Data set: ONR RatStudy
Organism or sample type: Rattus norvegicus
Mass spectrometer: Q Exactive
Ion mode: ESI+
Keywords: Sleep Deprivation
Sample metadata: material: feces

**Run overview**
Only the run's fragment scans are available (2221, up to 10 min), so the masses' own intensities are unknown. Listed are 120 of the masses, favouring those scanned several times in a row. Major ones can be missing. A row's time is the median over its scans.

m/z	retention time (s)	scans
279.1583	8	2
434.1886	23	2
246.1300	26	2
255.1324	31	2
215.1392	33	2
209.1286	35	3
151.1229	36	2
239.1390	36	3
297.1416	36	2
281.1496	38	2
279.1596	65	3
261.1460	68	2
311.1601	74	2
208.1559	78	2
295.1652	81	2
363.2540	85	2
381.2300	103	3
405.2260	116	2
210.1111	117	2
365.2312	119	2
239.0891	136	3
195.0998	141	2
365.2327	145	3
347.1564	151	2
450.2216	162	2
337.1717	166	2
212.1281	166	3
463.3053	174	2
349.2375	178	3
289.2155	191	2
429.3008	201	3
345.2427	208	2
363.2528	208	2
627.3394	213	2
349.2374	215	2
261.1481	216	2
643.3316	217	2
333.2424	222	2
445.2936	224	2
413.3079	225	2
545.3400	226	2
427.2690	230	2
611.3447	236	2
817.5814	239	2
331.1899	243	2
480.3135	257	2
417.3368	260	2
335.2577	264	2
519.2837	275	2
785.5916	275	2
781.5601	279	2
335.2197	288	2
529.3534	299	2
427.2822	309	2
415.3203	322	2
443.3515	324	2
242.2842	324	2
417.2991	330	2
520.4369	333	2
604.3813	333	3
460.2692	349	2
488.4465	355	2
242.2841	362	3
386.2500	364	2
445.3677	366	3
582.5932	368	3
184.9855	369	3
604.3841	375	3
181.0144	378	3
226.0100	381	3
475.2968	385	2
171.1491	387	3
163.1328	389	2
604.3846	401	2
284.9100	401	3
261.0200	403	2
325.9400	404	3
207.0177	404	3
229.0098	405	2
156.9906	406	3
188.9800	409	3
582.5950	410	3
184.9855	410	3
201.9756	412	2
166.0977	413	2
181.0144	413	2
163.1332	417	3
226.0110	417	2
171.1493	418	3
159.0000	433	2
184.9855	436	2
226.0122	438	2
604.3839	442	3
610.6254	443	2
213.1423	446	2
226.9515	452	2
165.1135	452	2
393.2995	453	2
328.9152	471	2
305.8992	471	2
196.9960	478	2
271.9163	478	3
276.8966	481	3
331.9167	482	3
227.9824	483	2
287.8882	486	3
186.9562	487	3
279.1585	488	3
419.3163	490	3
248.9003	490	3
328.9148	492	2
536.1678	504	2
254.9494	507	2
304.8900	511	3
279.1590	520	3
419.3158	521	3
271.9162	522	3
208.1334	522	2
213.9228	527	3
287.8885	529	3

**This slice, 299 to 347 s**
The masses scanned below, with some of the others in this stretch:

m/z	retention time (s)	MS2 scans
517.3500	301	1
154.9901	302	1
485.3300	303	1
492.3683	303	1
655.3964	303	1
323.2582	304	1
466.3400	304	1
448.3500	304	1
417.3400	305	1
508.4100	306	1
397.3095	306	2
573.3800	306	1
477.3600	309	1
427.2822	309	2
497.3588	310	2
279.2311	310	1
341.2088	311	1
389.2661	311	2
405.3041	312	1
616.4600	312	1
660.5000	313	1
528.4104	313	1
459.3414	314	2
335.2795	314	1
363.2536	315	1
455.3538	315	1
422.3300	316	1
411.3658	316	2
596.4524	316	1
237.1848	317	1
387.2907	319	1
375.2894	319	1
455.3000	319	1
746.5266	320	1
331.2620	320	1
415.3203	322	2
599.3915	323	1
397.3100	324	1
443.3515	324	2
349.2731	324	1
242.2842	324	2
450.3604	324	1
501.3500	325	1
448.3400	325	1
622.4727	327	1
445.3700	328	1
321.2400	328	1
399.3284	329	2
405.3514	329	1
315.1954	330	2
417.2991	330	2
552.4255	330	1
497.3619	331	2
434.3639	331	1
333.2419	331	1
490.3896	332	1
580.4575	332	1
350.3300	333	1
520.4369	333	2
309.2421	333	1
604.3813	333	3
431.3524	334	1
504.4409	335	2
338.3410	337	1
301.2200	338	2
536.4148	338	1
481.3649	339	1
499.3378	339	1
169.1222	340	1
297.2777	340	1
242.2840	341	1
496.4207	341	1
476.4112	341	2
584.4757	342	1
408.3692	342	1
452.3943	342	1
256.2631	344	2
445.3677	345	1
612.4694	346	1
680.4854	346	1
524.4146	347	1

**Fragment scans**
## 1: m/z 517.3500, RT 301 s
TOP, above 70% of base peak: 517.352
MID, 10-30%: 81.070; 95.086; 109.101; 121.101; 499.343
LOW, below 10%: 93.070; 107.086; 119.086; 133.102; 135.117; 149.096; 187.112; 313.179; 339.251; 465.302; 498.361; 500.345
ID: Tentative composition C29H50NaO6+. A better scan would help confirm this.
Peak assignments: 81.070: C6H9+; 93.070: C7H9+; 95.086: C7H11+; 107.086: C8H11+; 109.101: C8H13+; 119.086: C9H11+; 133.102: C10H13+; 135.117: C10H15+; 149.096: C10H13O+; 187.112: C13H15O+; 313.179: C18H26NaO3+; 499.343: C29H48NaO5+ (H2O lost); 500.345: C29H49NaO5+•; 517.352: C29H50NaO6+ precursor

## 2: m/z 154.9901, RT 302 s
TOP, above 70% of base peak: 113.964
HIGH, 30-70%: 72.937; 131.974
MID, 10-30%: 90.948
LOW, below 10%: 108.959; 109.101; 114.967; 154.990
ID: Reads as inorganic or metal-containing ion.

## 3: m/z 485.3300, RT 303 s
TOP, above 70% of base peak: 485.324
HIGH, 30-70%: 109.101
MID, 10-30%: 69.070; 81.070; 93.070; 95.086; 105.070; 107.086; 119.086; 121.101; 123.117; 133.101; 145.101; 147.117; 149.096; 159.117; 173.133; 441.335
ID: The ion is C30H45O5+. Class: Prenol lipids.
Peak assignments: 69.070: C5H9+; 81.070: C6H9+; 93.070: C7H9+; 95.086: C7H11+; 105.070: C8H9+; 107.086: C8H11+; 109.101: C8H13+; 119.086: C9H11+; 123.117: C9H15+; 133.101: C10H13+; 145.101: C11H13+; 147.117: C11H15+; 149.096: C10H13O+; 159.117: C12H15+; 173.133: C13H17+; 441.335: C29H45O3+ (CO2 lost); 485.324: C30H45O5+ precursor

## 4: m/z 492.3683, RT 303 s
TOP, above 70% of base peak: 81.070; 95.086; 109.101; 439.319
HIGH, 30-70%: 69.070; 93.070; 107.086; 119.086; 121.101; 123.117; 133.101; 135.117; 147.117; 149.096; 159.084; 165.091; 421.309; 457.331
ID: Tentative composition C29H50NO5+.
Peak assignments: 69.070: C5H9+; 81.070: C6H9+; 93.070: C7H9+; 95.086: C7H11+; 107.086: C8H11+; 109.101: C8H13+; 119.086: C9H11+; 123.117: C9H15+; 133.101: C10H13+; 135.117: C10H15+; 147.117: C11H15+; 149.096: C10H13O+; 165.091: C10H13O2+; 421.309: C29H41O2+; 439.319: C29H43O3+ (2 H2O + NH3 lost); 457.331: C29H45O4+ (H2O + NH3 lost)

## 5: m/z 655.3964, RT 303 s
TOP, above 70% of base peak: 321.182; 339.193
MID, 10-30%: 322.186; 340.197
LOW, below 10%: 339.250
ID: Tentative composition C40H56NaO6+.
Peak assignments: 321.182: C20H26NaO2+

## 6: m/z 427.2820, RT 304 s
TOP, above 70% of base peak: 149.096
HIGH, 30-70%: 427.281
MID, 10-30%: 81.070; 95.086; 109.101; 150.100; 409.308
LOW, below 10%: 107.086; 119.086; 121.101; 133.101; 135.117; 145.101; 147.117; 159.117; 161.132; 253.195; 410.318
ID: Ion C25H40NaO4+, likely [M+Na]+ of C25H40O4; structure open.
Peak assignments: 81.070: C6H9+; 95.086: C7H11+; 107.086: C8H11+; 109.101: C8H13+; 119.086: C9H11+; 133.101: C10H13+; 135.117: C10H15+; 145.101: C11H13+; 147.117: C11H15+; 149.096: C10H13O+; 159.117: C12H15+; 161.132: C12H17+; 253.195: C19H25+; 427.281: C25H40NaO4+ precursor

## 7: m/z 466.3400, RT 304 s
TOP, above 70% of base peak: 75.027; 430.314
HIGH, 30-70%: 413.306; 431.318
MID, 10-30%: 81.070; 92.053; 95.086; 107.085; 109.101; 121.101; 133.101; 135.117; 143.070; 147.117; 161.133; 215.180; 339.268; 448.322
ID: By mass alone: 161.133 C12H17+, 147.117 C11H15+, 135.117 C10H15+, 133.101 C10H13+, 109.101 C8H13+, 107.085 C8H11+, 95.086 C7H11+, 81.070 C6H9+. No formula scored well. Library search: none.

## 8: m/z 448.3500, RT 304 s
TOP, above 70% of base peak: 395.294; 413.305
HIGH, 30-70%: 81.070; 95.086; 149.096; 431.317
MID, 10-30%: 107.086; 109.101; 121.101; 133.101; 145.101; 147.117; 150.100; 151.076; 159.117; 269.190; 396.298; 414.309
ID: By mass alone: 159.117 C12H15+, 147.117 C11H15+, 145.101 C11H13+, 133.101 C10H13+, 109.101 C8H13+, 107.086 C8H11+, 95.086 C7H11+, 81.070 C6H9+. No formula scored well. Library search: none.

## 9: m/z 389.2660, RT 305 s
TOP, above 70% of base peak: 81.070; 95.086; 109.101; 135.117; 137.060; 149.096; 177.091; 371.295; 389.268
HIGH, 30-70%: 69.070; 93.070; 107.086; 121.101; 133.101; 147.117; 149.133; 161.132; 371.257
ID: The ion is C24H37O4+. A better scan would help confirm this.
Peak assignments: 69.070: C5H9+; 81.070: C6H9+; 93.070: C7H9+; 95.086: C7H11+; 107.086: C8H11+; 109.101: C8H13+; 133.101: C10H13+; 135.117: C10H15+; 137.060: C8H9O2+; 147.117: C11H15+; 149.096: C10H13O+; 149.133: C11H17+; 161.132: C12H17+; 177.091: C11H13O2+; 371.257: C24H35O3+ (H2O lost); 389.268: C24H37O4+ precursor

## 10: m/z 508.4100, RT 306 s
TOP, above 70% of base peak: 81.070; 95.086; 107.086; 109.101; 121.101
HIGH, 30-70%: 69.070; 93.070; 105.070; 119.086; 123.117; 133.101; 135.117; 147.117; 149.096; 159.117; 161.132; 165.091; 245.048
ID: By mass alone: 161.132 C12H17+, 159.117 C12H15+, 147.117 C11H15+, 135.117 C10H15+, 133.101 C10H13+, 123.117 C9H15+, 119.086 C9H11+, 109.101 C8H13+, 107.086 C8H11+, 105.070 C8H9+, 95.086 C7H11+, 93.070 C7H9+, 81.070 C6H9+, 69.070 C5H9+. Formula candidates: C29H54N3O4+, score 0.33. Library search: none.

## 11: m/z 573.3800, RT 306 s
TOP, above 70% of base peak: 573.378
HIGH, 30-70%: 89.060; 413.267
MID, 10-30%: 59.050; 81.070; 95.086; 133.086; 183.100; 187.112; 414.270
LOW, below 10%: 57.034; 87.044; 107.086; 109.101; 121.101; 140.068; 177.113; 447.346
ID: By mass alone: 109.101 C8H13+, 107.086 C8H11+, 95.086 C7H11+, 89.060 C4H9O2+, 87.044 C4H7O2+, 81.070 C6H9+, 59.050 C3H7O+, 57.034 C3H5O+. No formula scored well. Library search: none.

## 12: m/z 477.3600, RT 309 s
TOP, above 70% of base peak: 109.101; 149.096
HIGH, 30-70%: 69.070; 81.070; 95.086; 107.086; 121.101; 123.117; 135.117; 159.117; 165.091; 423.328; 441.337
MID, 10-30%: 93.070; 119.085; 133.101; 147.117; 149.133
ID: Formula C29H48O5 ([M+H]+), rings plus double bonds: 6. No structure assigned.
Peak assignments: 69.070: C5H9+; 81.070: C6H9+; 93.070: C7H9+; 95.086: C7H11+; 107.086: C8H11+; 109.101: C8H13+; 119.085: C9H11+; 123.117: C9H15+; 133.101: C10H13+; 135.117: C10H15+; 147.117: C11H15+; 149.096: C10H13O+; 149.133: C11H17+; 159.117: C12H15+; 165.091: C10H13O2+; 423.328: C29H43O2+ (3 H2O lost); 441.337: C29H45O3+ (2 H2O lost)

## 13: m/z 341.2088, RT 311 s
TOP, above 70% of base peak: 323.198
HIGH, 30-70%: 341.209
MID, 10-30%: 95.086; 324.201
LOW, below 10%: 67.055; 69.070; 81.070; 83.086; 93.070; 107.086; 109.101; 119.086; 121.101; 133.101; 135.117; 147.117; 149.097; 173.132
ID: Level 3: related to the [M+Na]+ ion of 6-acetyloxy-7-ethenyl-1,4a,7-trimethyl-3,4,4b,5,6,8,10,10a-octahydro-2H-phenanthrene-1-carboxylic acid, C=CC1(C)CC2=CCC3C(C)(C(=O)O)CCCC3(C)C2CC1OC(C)=O, with -C2H2O (-42.0106 Da). Ion C20H30NaO3+, neutral C20H30O3. The scaffold is a hypothesis.
Peak assignments: 81.070: C6H9+; 93.070: C7H9+; 95.086: C7H11+; 107.086: C8H11+; 109.101: C8H13+; 119.086: C9H11+; 133.101: C10H13+; 135.117: C10H15+; 147.117: C11H15+; 173.132: C13H17+; 323.198: C20H28NaO2+ (H2O lost); 341.209: C20H30NaO3+ precursor

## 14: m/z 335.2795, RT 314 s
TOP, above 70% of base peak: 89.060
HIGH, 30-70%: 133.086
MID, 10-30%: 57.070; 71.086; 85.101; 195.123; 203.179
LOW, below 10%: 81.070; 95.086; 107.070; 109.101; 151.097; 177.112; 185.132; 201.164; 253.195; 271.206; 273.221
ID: Ion C18H39O5+, likely [M+H]+ of C18H38O5; structure open. Class: Organooxygen compounds.
Structure candidates for C18H38O5 [M+H]+, most likely first: 2-[2-[2-(2-decoxyethoxy)ethoxy]ethoxy]ethanol, CCCCCCCCCCOCCOCCOCCOCCO 0.49; not listed 0.51
Peak assignments: 57.070: C4H9+; 71.086: C5H11+; 81.070: C6H9+; 85.101: C6H13+; 95.086: C7H11+; 107.070: C4H11O3+; 109.101: C8H13+; 151.097: C6H15O4+; 195.123: C8H19O5+; 203.179: C15H23+

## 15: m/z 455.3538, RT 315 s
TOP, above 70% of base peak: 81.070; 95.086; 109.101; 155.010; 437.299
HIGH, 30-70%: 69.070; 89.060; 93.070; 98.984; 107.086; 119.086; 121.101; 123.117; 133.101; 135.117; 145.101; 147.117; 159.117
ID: The ion is C30H47O3+.
Peak assignments: 69.070: C5H9+; 81.070: C6H9+; 93.070: C7H9+; 95.086: C7H11+; 107.086: C8H11+; 109.101: C8H13+; 119.086: C9H11+; 123.117: C9H15+; 133.101: C10H13+; 135.117: C10H15+; 145.101: C11H13+; 147.117: C11H15+; 159.117: C12H15+

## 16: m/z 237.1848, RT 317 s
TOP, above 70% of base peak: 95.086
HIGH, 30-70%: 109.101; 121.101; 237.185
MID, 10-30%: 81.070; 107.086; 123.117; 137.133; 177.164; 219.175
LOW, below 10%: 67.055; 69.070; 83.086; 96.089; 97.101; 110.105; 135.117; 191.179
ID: The ion is C15H25O2+.
Peak assignments: 67.055: C5H7+; 69.070: C5H9+; 81.070: C6H9+; 83.086: C6H11+; 95.086: C7H11+; 97.101: C7H13+; 107.086: C8H11+; 109.101: C8H13+; 123.117: C9H15+; 135.117: C10H15+; 137.133: C10H17+; 177.164: C13H21+ (C2H4O2 lost); 191.179: C14H23+ (CH2O2 lost); 219.175: C15H23O+ (H2O lost); 237.185: C15H25O2+ precursor

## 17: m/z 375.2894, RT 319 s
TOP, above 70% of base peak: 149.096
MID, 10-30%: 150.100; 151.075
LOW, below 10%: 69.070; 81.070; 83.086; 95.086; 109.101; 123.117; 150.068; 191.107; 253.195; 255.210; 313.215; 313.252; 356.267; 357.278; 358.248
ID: Tentative composition C24H39O3+.
Peak assignments: 95.086: C7H11+; 109.101: C8H13+; 149.096: C10H13O+; 151.075: C9H11O2+; 191.107: C12H15O2+; 255.210: C19H27+

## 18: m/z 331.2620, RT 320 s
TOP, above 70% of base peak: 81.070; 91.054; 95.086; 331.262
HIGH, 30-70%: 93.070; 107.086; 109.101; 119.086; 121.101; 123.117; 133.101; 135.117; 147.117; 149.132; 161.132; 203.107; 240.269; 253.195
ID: The ion is C22H35O2+.
Peak assignments: 81.070: C6H9+; 91.054: C7H7+; 93.070: C7H9+; 95.086: C7H11+; 107.086: C8H11+; 109.101: C8H13+; 119.086: C9H11+; 123.117: C9H15+; 133.101: C10H13+; 135.117: C10H15+; 147.117: C11H15+; 149.132: C11H17+; 161.132: C12H17+; 203.107: C13H15O2+; 253.195: C19H25+; 331.262: C22H35O2+ precursor

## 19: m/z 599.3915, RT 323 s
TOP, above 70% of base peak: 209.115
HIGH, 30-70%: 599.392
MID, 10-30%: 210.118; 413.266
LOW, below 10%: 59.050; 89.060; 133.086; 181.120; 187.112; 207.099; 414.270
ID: Ion C34H56NaO7+, likely [M+Na]+ of C34H56O7; structure open. Class: Steroids and steroid derivatives.
Peak assignments: 209.115: C10H18NaO3+; 599.392: C34H56NaO7+ precursor

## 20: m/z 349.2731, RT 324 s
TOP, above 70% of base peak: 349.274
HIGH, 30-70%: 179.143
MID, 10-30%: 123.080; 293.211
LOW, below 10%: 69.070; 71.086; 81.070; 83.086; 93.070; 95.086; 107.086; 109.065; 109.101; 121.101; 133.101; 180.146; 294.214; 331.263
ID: Tentatively 12,15-Epoxy-13,14-dimethyleicosa-10,12,14-trienoic acid, CCCCCc1oc(C=CCCCCCCCCC(=O)O)c(C)c1C or a related isomer (C22H36O3, [M+H]+).
Peak assignments: 69.070: C5H9+; 71.086: C5H11+; 81.070: C6H9+; 83.086: C6H11+; 93.070: C7H9+; 95.086: C7H11+; 107.086: C8H11+; 109.065: C7H9O+; 109.101: C8H13+; 123.080: C8H11O+; 133.101: C10H13+; 179.143: C12H19O+; 293.211: C18H29O3+ (C4H8 lost); 331.263: C22H35O2+ (H2O lost); 349.274: C22H37O3+ precursor

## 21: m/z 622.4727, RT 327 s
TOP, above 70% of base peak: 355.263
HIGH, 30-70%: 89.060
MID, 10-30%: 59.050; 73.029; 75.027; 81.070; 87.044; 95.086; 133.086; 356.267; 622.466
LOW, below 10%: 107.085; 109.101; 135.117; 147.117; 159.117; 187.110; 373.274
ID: By mass alone: 159.117 C12H15+, 147.117 C11H15+, 135.117 C10H15+, 109.101 C8H13+, 107.085 C8H11+, 95.086 C7H11+, 89.060 C4H9O2+, 87.044 C4H7O2+, 81.070 C6H9+, 73.029 C3H5O2+, 59.050 C3H7O+. No formula scored well. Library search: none.

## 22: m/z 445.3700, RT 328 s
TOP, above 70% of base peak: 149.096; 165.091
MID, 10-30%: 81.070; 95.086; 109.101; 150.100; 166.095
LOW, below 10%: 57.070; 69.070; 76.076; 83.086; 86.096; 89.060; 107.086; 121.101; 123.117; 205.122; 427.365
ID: Ion C29H49O3+, likely [M+H]+ of C29H48O3; structure open. Class: Prenol lipids.
Structure candidates for C29H48O3 [M+H]+, most likely first: Cc1c(C)c2c(c(C)c1O)CC(=O)C(C)(CCCC(C)CCCC(C)CCCC(C)C)O2 0.06; Cc1c(C)c2c(c(C)c1O)CCC(C)(CCCC(C)CCCC(C)CCCC(C)C=O)O2 (in silico) 0.03; Cc1c(C)c2c(c(C)c1O)CCC(C)(C(=O)CCC(C)CCCC(C)CCCC(C)C)O2 (in silico) 0.03; not listed 0.88
Peak assignments: 57.070: C4H9+; 69.070: C5H9+; 81.070: C6H9+; 83.086: C6H11+; 95.086: C7H11+; 107.086: C8H11+; 109.101: C8H13+; 123.117: C9H15+; 149.096: C10H13O+; 165.091: C10H13O2+; 205.122: C13H17O2+

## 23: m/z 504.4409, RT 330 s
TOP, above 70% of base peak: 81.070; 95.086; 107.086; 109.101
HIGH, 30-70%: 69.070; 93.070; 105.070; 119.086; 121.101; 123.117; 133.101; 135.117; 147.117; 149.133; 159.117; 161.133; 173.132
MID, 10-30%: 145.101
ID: Ion C32H58NO3+, likely [M+NH4]+ of C32H54O3; structure open.
Peak assignments: 69.070: C5H9+; 81.070: C6H9+; 93.070: C7H9+; 95.086: C7H11+; 105.070: C8H9+; 107.086: C8H11+; 109.101: C8H13+; 119.086: C9H11+; 123.117: C9H15+; 133.101: C10H13+; 135.117: C10H15+; 145.101: C11H13+; 147.117: C11H15+; 149.133: C11H17+; 159.117: C12H15+; 161.133: C12H17+; 173.132: C13H17+

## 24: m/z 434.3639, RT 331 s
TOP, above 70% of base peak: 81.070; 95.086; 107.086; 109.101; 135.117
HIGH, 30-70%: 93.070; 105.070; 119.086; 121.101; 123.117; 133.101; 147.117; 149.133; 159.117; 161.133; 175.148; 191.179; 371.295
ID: The ion is C27H48NO3+.
Peak assignments: 81.070: C6H9+; 93.070: C7H9+; 95.086: C7H11+; 105.070: C8H9+; 107.086: C8H11+; 109.101: C8H13+; 119.086: C9H11+; 123.117: C9H15+; 133.101: C10H13+; 135.117: C10H15+; 147.117: C11H15+; 149.133: C11H17+; 159.117: C12H15+; 161.133: C12H17+; 175.148: C13H19+; 191.179: C14H23+; 371.295: C25H39O2+

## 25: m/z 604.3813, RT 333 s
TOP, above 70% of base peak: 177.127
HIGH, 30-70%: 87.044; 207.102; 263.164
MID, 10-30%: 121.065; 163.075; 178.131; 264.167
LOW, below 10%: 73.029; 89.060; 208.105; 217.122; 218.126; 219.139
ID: [M+NH4]+ of C34H50O8, probably Cc1cc(CCC(=O)OCCOCCOCCOC(=O)CCc2cc(C)c(O)c(C(C)(C)C)c2)cc(C(C)(C)C)c1O. Class: Benzene and substituted derivatives.
Structure candidates for C34H50O8 [M+NH4]+, most likely first: Cc1cc(CCC(=O)OCCOCCOCCOC(=O)CCc2cc(C)c(O)c(C(C)(C)C)c2)cc(C(C)(C)C)c1O 0.85; not listed 0.15
Peak assignments: 87.044: C4H7O2+; 121.065: C8H9O+; 163.075: C10H11O2+; 177.127: C12H17O+ (*Cc1cc(C)c(O)c(C(C)(C)C)c1); 207.102: C12H15O3+; 219.139: C14H19O2+ (*C(=O)CCc1cc(C)c(O)c(C(C)(C)C)c1); 263.164: C16H23O3+ (*CCOC(=O)CCc1cc(C)c(O)c(C(C)(C)C)c1)

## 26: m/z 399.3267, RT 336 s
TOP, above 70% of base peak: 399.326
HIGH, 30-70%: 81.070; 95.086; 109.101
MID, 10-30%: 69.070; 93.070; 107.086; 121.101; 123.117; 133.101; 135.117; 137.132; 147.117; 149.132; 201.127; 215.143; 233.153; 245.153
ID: Level 3: related to the [M+H-H2O]+ ion of 24(S)-hydroxycholesterol, CC(C)C(O)CCC(C)C1CCC2C3CC=C4CC(O)CCC4(C)C3CCC12C, with +O -H2 (+13.9793 Da). That gives C27H43O2+. Suggests CH2 oxidized to a carbonyl. The formula is firmer than the structure.
Peak assignments: 69.070: C5H9+; 81.070: C6H9+; 93.070: C7H9+; 95.086: C7H11+; 107.086: C8H11+; 109.101: C8H13+; 123.117: C9H15+; 133.101: C10H13+; 135.117: C10H15+; 137.132: C10H17+; 147.117: C11H15+; 149.132: C11H17+; 201.127: C14H17O+; 215.143: C15H19O+; 399.326: C27H43O2+ precursor

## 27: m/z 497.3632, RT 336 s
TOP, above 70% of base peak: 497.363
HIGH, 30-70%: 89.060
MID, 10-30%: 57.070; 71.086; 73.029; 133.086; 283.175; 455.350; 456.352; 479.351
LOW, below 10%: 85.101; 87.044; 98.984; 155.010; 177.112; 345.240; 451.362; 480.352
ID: Tentative composition C30H50NaO4+. A better scan would help confirm this.
Structure candidates for C30H50O4 [M+Na]+, most likely first: CC(C)=CCCC(C)=CC(O)CC(C)=CCCC1(C)C(CCCO)C(=C(C)C=O)CCC1(C)O 0.10; Isoiridogermanal, CC(C)=CCCC(C)=CCC(O)C(C)=CCCC1(C)C(CCCO)C(=C(C)C=O)CCC1(C)O 0.05; not listed 0.85
Peak assignments: 57.070: C4H9+; 71.086: C5H11+; 73.029: C3H5O2+; 85.101: C6H13+; 87.044: C4H7O2+; 345.240: C20H34NaO3+; 455.350: C28H48NaO3+ (C2H2O lost); 479.351: C30H48NaO3+ (H2O lost); 497.363: C30H50NaO4+ precursor

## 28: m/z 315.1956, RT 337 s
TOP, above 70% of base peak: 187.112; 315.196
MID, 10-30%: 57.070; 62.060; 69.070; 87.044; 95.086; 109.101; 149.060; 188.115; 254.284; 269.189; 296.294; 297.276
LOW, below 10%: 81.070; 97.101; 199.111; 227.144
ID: Likely CC(C)c1ccc2c(c1)C(=O)CC1C(C)(C(=O)O)CCCC21C or a close isomer (C20H26O3, [M+H]+). Class: Prenol lipids.
Structure candidates for C20H26O3 [M+H]+, most likely first: CC(C)c1ccc2c(c1)C(=O)CC1C(C)(C(=O)O)CCCC21C 0.39; CC(C)c1ccc2c(c1)C(=O)CC1C(C)(OC=O)CCCC21C 0.14; CC(C)c1ccc2c(c1)C(=O)CC1(C)C(C(=O)O)CCCC21C 0.11; CC(C)c1ccc2c(c1)C(=O)CC1C(C)(C)CCCC21C(=O)O 0.06; not listed 0.30
Peak assignments: 57.070: C4H9+; 69.070: C5H9+; 81.070: C6H9+; 87.044: C4H7O2+; 95.086: C7H11+; 97.101: C7H13+; 109.101: C8H13+; 149.060: C9H9O2+; 187.112: C13H15O+; 199.111: C14H15O+; 227.144: C16H19O+ (C4H8O2 lost); 269.189: C19H25O+ (CH2O2 lost); 315.196: C20H27O3+ precursor

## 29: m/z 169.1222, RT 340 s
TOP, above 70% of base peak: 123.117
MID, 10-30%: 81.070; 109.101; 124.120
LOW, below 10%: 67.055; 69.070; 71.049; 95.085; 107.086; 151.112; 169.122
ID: The ion is C10H17O2+.
Peak assignments: 69.070: C5H9+; 81.070: C6H9+ (C4H8O2 lost); 109.101: C8H13+ (C2H4O2 lost); 123.117: C9H15+ (CH2O2 lost); 151.112: C10H15O+ (H2O lost); 169.122: C10H17O2+ precursor

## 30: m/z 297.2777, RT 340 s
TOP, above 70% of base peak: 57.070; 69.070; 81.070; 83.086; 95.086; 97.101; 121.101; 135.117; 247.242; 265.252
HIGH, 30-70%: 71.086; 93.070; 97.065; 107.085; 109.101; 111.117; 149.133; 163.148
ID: The ion is C19H37O2+. Class: Fatty Acyls.
Peak assignments: 57.070: C4H9+; 69.070: C5H9+; 71.086: C5H11+; 81.070: C6H9+; 83.086: C6H11+; 93.070: C7H9+; 95.086: C7H11+; 97.065: C6H9O+; 97.101: C7H13+; 107.085: C8H11+; 109.101: C8H13+; 111.117: C8H15+; 135.117: C10H15+; 149.133: C11H17+; 163.148: C12H19+; 247.242: C18H31+; 265.252: C18H33O+ (CH4O lost)

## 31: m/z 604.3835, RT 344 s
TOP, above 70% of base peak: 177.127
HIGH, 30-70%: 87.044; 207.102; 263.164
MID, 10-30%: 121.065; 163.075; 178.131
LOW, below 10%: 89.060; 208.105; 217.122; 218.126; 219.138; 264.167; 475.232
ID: [M+NH4]+ of C34H50O8, probably Cc1cc(CCC(=O)OCCOCCOCCOC(=O)CCc2cc(C)c(O)c(C(C)(C)C)c2)cc(C(C)(C)C)c1O. Class: Benzene and substituted derivatives.
Structure candidates for C34H50O8 [M+NH4]+, most likely first: Cc1cc(CCC(=O)OCCOCCOCCOC(=O)CCc2cc(C)c(O)c(C(C)(C)C)c2)cc(C(C)(C)C)c1O 0.85; not listed 0.15
Peak assignments: 87.044: C4H7O2+; 121.065: C8H9O+; 163.075: C10H11O2+; 177.127: C12H17O+ (*Cc1cc(C)c(O)c(C(C)(C)C)c1); 207.102: C12H15O3+; 217.122: C14H17O2+; 219.138: C14H19O2+ (*C(=O)CCc1cc(C)c(O)c(C(C)(C)C)c1); 263.164: C16H23O3+ (*CCOC(=O)CCc1cc(C)c(O)c(C(C)(C)C)c1)

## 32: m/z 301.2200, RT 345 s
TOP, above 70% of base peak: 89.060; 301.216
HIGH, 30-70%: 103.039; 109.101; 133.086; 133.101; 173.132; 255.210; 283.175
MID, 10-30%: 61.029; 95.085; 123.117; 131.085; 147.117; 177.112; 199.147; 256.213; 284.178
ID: By mass alone: 123.117 C9H15+, 109.101 C8H13+, 95.085 C7H11+, 89.060 C4H9O2+, 61.029 C2H5O2+. No formula scored well. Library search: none.

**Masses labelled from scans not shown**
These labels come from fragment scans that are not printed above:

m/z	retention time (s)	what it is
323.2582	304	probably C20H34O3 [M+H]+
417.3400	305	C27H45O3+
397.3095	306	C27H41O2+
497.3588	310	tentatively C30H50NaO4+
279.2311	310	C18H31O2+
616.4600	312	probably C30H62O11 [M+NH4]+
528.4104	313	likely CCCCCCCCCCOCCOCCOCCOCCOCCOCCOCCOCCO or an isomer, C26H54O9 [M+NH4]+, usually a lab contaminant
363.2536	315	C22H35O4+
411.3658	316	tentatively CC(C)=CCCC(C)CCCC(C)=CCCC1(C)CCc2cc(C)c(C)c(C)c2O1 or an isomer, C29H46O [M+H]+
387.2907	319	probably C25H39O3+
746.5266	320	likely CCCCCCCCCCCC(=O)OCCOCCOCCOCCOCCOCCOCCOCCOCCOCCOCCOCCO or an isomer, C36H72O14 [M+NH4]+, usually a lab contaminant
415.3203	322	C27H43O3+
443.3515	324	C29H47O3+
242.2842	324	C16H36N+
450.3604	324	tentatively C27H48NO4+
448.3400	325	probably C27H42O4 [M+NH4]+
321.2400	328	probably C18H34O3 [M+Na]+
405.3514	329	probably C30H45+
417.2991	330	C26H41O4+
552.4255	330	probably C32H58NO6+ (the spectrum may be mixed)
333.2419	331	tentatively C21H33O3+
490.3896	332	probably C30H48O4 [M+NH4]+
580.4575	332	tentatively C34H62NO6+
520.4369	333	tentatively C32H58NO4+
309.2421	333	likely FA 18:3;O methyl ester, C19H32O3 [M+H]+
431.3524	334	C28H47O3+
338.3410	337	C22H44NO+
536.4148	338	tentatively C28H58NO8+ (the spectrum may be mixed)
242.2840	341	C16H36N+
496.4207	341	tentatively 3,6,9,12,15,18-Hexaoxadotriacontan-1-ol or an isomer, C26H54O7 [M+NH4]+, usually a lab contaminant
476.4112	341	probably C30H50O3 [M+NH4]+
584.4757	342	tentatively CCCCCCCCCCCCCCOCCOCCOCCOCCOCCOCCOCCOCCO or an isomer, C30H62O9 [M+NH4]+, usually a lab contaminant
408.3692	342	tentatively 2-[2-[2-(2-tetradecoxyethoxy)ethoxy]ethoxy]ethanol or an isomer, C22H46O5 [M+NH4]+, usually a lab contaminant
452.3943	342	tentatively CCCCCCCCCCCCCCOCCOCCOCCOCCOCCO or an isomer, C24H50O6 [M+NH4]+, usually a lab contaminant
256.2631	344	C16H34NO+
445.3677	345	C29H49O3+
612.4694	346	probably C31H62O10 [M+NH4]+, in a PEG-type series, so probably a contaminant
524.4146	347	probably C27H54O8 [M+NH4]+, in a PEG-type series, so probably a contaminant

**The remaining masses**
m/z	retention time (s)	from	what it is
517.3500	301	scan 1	tentatively C29H50NaO6+
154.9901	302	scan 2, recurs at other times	probably an inorganic or metal-containing ion (perhaps background, or a peak's tail)
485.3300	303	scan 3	C30H45O5+
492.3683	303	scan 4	tentatively C29H50NO5+
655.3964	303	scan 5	tentatively C40H56NaO6+
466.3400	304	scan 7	not assigned
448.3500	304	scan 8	not assigned
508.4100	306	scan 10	not assigned
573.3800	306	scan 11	not assigned
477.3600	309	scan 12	probably C29H48O5 [M+H]+
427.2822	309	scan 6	probably C25H40O4 [M+Na]+
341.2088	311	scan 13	probably C20H30O3 [M+Na]+
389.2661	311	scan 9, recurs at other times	probably C24H37O4+ (perhaps background, or a peak's tail)
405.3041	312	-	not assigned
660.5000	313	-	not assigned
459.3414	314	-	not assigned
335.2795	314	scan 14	probably C18H38O5 [M+H]+
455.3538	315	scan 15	C30H47O3+
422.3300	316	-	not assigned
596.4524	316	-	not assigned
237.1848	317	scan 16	C15H25O2+
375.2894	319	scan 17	tentatively C24H39O3+
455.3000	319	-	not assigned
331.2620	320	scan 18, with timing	probably [M+H-H2O]+ of the molecule that gives 349.2731 (C22H36O3)
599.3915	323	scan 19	probably C34H56O7 [M+Na]+
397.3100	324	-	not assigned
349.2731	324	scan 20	tentatively 12,15-Epoxy-13,14-dimethyleicosa-10,12,14-trienoic acid or an isomer, C22H36O3 [M+H]+
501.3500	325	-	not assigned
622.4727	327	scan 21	not assigned
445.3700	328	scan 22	probably C29H48O3 [M+H]+
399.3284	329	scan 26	C27H43O2+
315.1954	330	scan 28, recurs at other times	likely CC(C)c1ccc2c(c1)C(=O)CC1C(C)(C(=O)O)CCCC21C or an isomer, C20H26O3 [M+H]+ (perhaps background, or a peak's tail)
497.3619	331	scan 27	tentatively C30H50NaO4+
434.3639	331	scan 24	C27H48NO3+
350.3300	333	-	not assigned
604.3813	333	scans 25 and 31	likely Cc1cc(CCC(=O)OCCOCCOCCOC(=O)CCc2cc(C)c(O)c(C(C)(C)C)c2)cc(C(C)(C)C)c1O, C34H50O8 [M+NH4]+, usually a lab contaminant
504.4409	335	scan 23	probably C32H54O3 [M+NH4]+
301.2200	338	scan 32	not assigned
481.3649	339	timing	probably [M+Na]+ of the molecule that gives 476.4112 (C30H50O3)
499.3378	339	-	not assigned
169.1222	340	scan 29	C10H17O2+
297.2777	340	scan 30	C19H37O2+
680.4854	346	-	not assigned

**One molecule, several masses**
- At 324 s, 2 masses probably come from one molecule, tentatively 12,15-Epoxy-13,14-dimethyleicosa-10,12,14-trienoic acid or an isomer (C22H36O3): 349.2731 [M+H]+ and 331.2620 [M+H-H2O]+.
- At 341 s, 2 masses probably come from one molecule, C30H50O3: 476.4112 [M+NH4]+ and 481.3649 [M+Na]+.